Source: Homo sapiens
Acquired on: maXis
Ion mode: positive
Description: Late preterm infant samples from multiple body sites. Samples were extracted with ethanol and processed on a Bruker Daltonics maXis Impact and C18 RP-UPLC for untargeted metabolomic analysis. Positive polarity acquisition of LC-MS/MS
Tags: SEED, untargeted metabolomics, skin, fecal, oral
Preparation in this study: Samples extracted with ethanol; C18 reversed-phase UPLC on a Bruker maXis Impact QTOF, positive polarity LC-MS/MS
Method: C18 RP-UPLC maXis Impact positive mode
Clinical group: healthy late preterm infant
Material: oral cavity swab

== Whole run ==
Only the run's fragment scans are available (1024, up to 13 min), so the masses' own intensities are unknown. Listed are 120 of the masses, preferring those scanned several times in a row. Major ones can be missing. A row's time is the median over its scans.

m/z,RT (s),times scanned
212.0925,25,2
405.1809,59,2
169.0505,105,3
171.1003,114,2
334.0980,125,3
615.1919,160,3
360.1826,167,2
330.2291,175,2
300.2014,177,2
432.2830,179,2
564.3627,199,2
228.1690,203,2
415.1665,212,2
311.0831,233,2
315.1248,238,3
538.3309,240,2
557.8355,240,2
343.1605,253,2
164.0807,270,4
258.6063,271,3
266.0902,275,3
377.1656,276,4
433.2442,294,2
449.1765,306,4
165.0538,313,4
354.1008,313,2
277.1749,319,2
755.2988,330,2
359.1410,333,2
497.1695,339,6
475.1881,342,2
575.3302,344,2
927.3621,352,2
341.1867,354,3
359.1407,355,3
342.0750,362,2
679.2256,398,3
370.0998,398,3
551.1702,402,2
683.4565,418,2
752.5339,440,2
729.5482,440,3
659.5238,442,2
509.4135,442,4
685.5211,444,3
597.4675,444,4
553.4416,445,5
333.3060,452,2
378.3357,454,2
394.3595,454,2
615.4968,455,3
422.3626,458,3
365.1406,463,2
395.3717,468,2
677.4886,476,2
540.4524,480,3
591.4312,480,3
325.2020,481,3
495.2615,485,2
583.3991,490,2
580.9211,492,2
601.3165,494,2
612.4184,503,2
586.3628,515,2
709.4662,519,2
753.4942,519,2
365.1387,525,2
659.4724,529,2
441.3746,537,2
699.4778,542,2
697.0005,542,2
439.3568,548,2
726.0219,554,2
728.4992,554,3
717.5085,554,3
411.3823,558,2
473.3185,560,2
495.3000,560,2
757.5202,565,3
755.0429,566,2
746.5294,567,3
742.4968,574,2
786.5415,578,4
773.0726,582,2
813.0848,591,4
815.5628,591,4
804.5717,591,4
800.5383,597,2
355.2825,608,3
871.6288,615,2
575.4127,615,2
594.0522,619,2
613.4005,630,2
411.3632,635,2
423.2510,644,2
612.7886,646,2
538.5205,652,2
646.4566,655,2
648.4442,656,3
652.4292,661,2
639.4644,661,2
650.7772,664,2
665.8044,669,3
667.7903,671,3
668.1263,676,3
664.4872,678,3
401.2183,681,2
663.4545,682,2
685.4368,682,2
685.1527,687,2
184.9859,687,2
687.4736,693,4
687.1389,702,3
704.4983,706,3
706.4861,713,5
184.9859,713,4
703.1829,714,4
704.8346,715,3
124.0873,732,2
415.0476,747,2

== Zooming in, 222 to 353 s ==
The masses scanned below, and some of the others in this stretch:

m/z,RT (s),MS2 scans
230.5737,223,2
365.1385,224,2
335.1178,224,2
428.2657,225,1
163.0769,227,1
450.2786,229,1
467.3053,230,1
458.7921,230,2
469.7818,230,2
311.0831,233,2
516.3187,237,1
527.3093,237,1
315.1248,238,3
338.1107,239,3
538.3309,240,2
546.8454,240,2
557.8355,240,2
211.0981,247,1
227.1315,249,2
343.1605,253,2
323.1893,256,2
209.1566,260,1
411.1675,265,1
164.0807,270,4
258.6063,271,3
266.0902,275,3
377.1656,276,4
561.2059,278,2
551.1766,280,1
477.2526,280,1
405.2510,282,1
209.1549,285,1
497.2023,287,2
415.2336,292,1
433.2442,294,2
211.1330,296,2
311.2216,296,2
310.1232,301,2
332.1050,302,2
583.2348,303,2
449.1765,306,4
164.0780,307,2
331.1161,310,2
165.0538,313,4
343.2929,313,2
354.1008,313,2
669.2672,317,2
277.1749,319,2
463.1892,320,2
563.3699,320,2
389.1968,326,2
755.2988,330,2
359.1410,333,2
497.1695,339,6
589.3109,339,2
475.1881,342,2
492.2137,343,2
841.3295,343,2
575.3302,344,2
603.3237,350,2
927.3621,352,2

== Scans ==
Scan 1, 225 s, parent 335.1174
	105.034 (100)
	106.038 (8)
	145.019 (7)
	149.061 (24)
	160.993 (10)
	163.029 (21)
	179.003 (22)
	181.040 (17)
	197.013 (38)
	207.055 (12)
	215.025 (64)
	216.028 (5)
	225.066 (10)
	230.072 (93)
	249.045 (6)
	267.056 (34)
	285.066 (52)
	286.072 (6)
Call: Likely metal adduct ion. Confidence 0.66.

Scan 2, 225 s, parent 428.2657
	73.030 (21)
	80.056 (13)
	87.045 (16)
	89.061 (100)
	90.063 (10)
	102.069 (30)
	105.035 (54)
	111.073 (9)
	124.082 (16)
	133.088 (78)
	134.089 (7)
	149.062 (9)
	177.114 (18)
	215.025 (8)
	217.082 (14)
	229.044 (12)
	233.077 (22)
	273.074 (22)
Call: Fragments with one fitting formula: 89.061 C4H9O2+, 87.045 C4H7O2+, 73.030 C3H5O2+. Commonly read as 89.061 (polyethylene glycol unit), though other structures fit. No formula scored well. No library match.

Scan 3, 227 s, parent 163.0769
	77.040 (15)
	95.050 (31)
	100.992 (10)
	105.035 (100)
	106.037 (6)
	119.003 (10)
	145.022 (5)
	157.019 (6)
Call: The ion is C10H11O2+. Confidence 0.91.
Assigned peaks:
  77.040 C6H5+ loss of C4H6O2
  95.050 C6H7O+ loss of C4H4O
  105.035 C7H5O+ loss of C3H6O

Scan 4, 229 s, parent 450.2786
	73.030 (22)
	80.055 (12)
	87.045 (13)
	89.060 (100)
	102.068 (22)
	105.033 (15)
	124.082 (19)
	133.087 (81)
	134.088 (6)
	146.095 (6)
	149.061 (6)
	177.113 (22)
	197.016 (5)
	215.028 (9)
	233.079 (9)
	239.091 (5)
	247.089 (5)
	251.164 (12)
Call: Fragments with one fitting formula: 89.060 C4H9O2+, 87.045 C4H7O2+, 73.030 C3H5O2+. Commonly read as 89.060 (polyethylene glycol unit), though other structures fit. No formula scored well. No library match.

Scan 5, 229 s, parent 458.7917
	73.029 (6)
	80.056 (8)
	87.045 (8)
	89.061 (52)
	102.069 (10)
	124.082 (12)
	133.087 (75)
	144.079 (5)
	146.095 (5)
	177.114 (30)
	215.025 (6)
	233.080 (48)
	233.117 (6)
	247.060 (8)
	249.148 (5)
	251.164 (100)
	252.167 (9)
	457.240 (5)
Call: Fragments with one fitting formula: 89.061 C4H9O2+, 87.045 C4H7O2+, 73.029 C3H5O2+. Commonly read as 89.061 (polyethylene glycol unit), though other structures fit. No formula scored well. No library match.

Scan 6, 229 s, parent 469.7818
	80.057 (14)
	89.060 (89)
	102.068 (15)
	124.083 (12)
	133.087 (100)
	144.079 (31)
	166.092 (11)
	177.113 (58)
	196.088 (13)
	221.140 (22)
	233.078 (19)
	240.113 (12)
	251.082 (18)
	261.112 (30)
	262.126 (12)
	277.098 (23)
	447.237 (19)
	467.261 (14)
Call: Fragments with one fitting formula: 89.060 C4H9O2+. Commonly read as 89.060 (polyethylene glycol unit), though other structures fit. No formula scored well. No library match.

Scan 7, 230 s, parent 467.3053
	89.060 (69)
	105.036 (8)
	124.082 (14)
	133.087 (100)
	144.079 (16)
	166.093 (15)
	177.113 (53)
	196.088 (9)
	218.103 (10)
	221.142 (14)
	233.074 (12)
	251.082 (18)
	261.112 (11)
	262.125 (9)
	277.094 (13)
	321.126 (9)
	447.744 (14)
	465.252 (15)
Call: Fragments with one fitting formula: 89.060 C4H9O2+. Commonly read as 89.060 (polyethylene glycol unit), though other structures fit. No formula scored well. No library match.

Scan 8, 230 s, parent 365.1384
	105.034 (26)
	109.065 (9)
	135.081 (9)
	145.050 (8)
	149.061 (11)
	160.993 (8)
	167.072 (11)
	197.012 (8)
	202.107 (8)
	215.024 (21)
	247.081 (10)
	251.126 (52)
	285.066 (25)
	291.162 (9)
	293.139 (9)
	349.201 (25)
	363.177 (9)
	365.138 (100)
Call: Best ion formula, uncertain: C20H22NaO5+. This scan alone may not settle the call.

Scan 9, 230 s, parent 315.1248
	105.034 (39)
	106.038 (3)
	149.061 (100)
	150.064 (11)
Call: [M+H]+ of C18H18O5; best candidate, uncertain: Diethylene glycol dibenzoate, O=C(OCCOCCOC(=O)c1ccccc1)c1ccccc1. Confidence 0.56.
Assigned peaks:
  105.034 C7H5O+
  149.061 C9H9O2+ loss of C9H10O3
Candidates for C18H18O5 [M+H]+, with the chance of each:
  Diethylene glycol dibenzoate, O=C(OCCOCCOC(=O)c1ccccc1)c1ccccc1 (0.56)
  something else (0.44)

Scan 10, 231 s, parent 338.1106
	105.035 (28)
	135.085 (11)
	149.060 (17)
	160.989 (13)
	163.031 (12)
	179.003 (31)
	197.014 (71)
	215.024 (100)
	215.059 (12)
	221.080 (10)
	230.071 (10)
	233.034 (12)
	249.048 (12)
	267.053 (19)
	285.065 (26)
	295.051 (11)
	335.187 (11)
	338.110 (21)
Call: Best ion formula, uncertain: C18H18NaO5+. The selected precursor is its M+1 isotope peak.

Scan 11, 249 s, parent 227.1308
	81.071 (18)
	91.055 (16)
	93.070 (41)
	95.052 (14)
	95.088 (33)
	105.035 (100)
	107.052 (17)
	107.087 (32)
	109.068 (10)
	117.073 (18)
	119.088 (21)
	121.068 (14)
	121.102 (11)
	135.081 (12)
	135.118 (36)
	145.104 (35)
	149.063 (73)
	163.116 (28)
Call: Likely formula C12H18O4 ([M+H]+, ion C12H19O4+). Confidence 0.94.
Assigned peaks:
  81.071 C6H9+ loss of C6H10O4
  91.055 C7H7+ loss of C5H12O4
  93.070 C7H9+ loss of C5H10O4
  95.088 C7H11+ loss of C5H8O4
  105.035 C7H5O+
  107.052 C7H7O+ loss of C5H12O3
  107.087 C8H11+ loss of C4H8O4
  121.102 C9H13+ loss of C3H6O4
  135.081 C9H11O+ loss of C3H8O3
  135.118 C10H15+ loss of C2H4O4
  145.104 C11H13+

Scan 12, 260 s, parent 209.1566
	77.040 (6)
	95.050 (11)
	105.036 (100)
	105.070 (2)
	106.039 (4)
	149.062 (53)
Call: The ion is C13H21O2+. Confidence 0.99.
Assigned peaks:
  77.040 C6H5+ loss of C7H16O2
  95.050 C6H7O+ loss of C7H14O
  105.036 C7H5O+

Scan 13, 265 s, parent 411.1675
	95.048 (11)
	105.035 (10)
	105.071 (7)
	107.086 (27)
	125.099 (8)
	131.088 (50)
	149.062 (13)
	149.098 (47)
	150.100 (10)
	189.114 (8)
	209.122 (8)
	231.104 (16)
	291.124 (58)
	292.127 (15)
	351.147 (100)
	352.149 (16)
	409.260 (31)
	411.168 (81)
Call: Likely formula C18H28O9 ([M+Na]+, ion C18H28NaO9+). Confidence 0.92.
Assigned peaks:
  105.035 C7H5O+
  105.071 C8H9+
  107.086 C8H11+
  131.088 C10H11+
  149.062 C9H9O2+
  149.098 C10H13O+
  189.114 C9H17O4+
  411.168 precursor

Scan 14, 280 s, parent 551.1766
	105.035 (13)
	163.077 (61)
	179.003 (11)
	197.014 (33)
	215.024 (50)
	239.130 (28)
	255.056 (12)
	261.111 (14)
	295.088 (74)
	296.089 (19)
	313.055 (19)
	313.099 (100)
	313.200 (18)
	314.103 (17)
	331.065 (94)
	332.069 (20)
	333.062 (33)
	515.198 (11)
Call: Neutral losses: HCl to 515.198. Ranked ion formulas (unconfirmed): C30H31O8S+ 0.17. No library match.

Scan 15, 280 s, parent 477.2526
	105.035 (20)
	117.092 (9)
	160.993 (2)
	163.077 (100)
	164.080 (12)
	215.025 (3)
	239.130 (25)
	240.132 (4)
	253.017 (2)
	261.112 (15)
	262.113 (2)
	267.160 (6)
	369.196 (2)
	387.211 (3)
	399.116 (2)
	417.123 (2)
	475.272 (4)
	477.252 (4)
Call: The ion is C26H37O8+. Confidence 0.99. Likely class: Benzene and substituted derivatives.
Assigned peaks:
  105.035 C7H5O+
  117.092 C6H13O2+
  163.077 C10H11O2+
  239.130 C13H19O4+
  261.112 C15H17O4+
  267.160 C15H23O4+
  477.252 precursor

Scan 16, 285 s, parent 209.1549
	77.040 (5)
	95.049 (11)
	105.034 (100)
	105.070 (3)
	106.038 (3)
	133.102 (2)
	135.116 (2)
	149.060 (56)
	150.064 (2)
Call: The ion is C13H21O2+. Confidence 0.99.
Assigned peaks:
  77.040 C6H5+ loss of C7H16O2
  95.049 C6H7O+ loss of C7H14O
  105.034 C7H5O+

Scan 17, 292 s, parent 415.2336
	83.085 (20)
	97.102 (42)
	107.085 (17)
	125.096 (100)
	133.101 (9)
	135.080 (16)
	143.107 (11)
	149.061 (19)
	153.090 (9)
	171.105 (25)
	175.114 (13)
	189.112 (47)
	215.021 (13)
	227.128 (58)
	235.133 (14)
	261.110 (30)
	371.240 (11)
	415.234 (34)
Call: The ion is C21H35O8+. Confidence 0.96.
Assigned peaks:
  83.085 C6H11+
  97.102 C7H13+
  107.085 C8H11+
  125.096 C8H13O+
  133.101 C10H13+
  135.080 C9H11O+
  143.107 C8H15O2+
  149.061 C9H9O2+
  153.090 C9H13O2+
  175.114 C12H15O+
  189.112 C9H17O4+
  215.021 C8H7O7+
  227.128 C12H19O4+ loss of C9H16O4
  235.133 C14H19O3+ loss of C7H16O5

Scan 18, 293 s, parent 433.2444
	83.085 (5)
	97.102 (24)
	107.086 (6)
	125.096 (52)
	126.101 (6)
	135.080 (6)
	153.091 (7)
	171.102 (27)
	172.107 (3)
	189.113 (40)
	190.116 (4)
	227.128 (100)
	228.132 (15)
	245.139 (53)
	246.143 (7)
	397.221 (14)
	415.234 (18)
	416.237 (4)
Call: Best ion formula, uncertain: C21H37O9+.
Assigned peaks:
  83.085 C6H11+
  97.102 C7H13+
  107.086 C8H11+
  125.096 C8H13O+
  135.080 C9H11O+
  153.091 C9H13O2+
  171.102 C9H15O3+
  189.113 C9H17O4+
  227.128 C12H19O4+
  245.139 C12H21O5+ loss of C9H16O4
  397.221 C21H33O7+ loss of 2 H2O
  415.234 C21H35O8+ loss of H2O

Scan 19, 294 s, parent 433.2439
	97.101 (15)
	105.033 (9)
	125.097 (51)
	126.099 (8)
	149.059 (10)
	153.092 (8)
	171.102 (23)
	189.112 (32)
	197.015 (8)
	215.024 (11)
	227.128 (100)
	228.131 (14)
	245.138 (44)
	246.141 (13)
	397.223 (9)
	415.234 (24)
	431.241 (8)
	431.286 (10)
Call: Best ion formula, uncertain: C21H37O9+.
Assigned peaks:
  97.101 C7H13+
  105.033 C7H5O+
  125.097 C8H13O+
  149.059 C9H9O2+
  153.092 C9H13O2+
  171.102 C9H15O3+
  189.112 C9H17O4+
  227.128 C12H19O4+
  245.138 C12H21O5+ loss of C9H16O4
  397.223 C21H33O7+ loss of 2 H2O
  415.234 C21H35O8+ loss of H2O

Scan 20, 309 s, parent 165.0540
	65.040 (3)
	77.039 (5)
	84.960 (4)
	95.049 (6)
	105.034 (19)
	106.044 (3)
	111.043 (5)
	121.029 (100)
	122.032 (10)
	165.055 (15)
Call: Level 3: related to the [M+H]+ ion of 4-Allylpyrocatechol, C=CCc1ccc(O)c(O)c1, with +O -H2 (+13.9793 Da). That gives C9H8O3 ([M+H]+). The link is tentative.
Assigned peaks:
  65.040 C5H5+ loss of C4H4O3
  95.049 C6H7O+ loss of C3H2O2
  105.034 C7H5O+ loss of C2H4O2
  121.029 C7H5O2+ loss of C2H4O
  165.055 precursor

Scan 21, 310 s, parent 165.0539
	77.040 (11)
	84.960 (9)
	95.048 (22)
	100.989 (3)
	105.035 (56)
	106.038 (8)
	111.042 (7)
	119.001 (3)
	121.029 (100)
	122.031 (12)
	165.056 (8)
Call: The ion is C9H9O3+. Confidence 0.99.
Assigned peaks:
  77.040 C6H5+ loss of C3H4O3
  95.048 C6H7O+ loss of C3H2O2
  105.035 C7H5O+ loss of C2H4O2
  121.029 C7H5O2+ loss of C2H4O
  165.056 precursor

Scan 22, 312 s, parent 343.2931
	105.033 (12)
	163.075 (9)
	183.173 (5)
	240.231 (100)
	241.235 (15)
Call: The ion is C19H39N2O3+. Confidence 1.00.
Assigned peaks:
  105.033 C7H5O+
  163.075 C10H11O2+
  183.173 C12H23O+ loss of C7H16N2O2
  240.231 C15H30NO+ loss of C4H9NO2

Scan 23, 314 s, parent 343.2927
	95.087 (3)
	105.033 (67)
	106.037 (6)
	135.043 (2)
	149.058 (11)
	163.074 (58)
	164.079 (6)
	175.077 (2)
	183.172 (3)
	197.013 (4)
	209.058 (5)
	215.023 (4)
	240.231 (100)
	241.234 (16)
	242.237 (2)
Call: The ion is C19H39N2O3+. Confidence 1.00. Likely class: Carboxylic acids and derivatives.
Assigned peaks:
  105.033 C7H5O+
  240.231 C15H30NO+ loss of C4H9NO2

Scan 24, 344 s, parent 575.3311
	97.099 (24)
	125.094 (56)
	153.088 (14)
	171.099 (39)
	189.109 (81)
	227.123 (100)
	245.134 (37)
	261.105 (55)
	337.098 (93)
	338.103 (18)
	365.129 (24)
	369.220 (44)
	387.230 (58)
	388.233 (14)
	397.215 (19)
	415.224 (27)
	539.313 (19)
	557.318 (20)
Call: Formula C31H39FN8O2 ([M+H]+), rings plus double bonds: 16. No structure assigned.
Assigned peaks:
  227.123 C16H16F+
  337.098 C15H10FN8O+
  365.129 C17H14FN8O+
  539.313 C31H36FN8+ loss of 2 H2O
  557.318 C31H38FN8O+ loss of H2O

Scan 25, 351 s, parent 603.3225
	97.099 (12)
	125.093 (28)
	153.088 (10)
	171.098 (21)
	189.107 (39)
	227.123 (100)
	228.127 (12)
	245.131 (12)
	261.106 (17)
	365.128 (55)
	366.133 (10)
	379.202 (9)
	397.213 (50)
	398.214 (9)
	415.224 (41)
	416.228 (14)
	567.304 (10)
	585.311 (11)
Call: C32H40FN8O3+ fits the precursor's mass; [M+H]+ of C32H39FN8O3. Structure not assigned.
Assigned peaks:
  189.107 C13H14F+
  227.123 C16H16F+
  567.304 C32H36FN8O+ loss of 2 H2O
  585.311 C32H38FN8O2+ loss of H2O

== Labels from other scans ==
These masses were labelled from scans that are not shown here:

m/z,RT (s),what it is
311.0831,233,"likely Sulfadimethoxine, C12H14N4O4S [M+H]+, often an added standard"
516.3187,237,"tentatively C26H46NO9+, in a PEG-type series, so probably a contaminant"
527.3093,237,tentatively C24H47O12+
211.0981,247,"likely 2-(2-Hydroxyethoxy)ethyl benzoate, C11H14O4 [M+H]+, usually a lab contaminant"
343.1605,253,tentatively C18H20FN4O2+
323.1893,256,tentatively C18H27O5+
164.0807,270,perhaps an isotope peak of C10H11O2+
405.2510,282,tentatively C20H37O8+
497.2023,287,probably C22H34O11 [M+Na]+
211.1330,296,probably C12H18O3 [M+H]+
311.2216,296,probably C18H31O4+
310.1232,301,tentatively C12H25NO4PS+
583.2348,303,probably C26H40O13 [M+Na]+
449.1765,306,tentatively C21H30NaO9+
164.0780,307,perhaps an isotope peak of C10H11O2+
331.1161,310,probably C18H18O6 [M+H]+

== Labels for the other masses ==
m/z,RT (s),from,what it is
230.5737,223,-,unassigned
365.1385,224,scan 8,tentatively C20H22NaO5+
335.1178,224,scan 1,probably a metal adduct ion
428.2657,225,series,"likely a PEG-type polymer or detergent, in a series 44.026 Da apart in neutral mass"
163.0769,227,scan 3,C10H11O2+
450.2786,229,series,"likely a PEG-type polymer or detergent, in a series 44.026 Da apart in neutral mass"
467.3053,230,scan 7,unassigned
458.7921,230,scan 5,unassigned
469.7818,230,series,"likely a PEG-type polymer or detergent, in a series 44.026 Da apart in neutral mass"
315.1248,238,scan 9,"tentatively Diethylene glycol dibenzoate, C18H18O5 [M+H]+, usually a lab contaminant"
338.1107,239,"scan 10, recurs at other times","perhaps an isotope peak of C18H18NaO5+ (perhaps background, or a peak's tail)"
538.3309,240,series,"likely a PEG-type polymer or detergent, in a series 44.026 Da apart in neutral mass"
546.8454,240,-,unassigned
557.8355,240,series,"likely a PEG-type polymer or detergent, in a series 44.026 Da apart in neutral mass"
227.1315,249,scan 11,probably C12H18O4 [M+H]+
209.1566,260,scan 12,C13H21O2+
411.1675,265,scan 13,probably C18H28O9 [M+Na]+
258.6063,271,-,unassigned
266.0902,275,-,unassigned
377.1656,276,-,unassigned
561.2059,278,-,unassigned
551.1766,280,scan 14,unassigned
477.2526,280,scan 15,C26H37O8+
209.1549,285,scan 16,C13H21O2+
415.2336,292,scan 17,C21H35O8+
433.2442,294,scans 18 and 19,tentatively C21H37O9+
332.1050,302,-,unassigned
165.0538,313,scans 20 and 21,probably C9H8O3 [M+H]+
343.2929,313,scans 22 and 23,C19H39N2O3+
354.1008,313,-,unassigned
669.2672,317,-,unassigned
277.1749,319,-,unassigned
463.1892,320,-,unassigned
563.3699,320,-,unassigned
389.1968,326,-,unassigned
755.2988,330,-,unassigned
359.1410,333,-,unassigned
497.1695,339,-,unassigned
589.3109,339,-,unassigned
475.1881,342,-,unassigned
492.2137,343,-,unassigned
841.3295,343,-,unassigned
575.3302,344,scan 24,probably C31H39FN8O2 [M+H]+
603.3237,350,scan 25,probably C32H39FN8O3 [M+H]+
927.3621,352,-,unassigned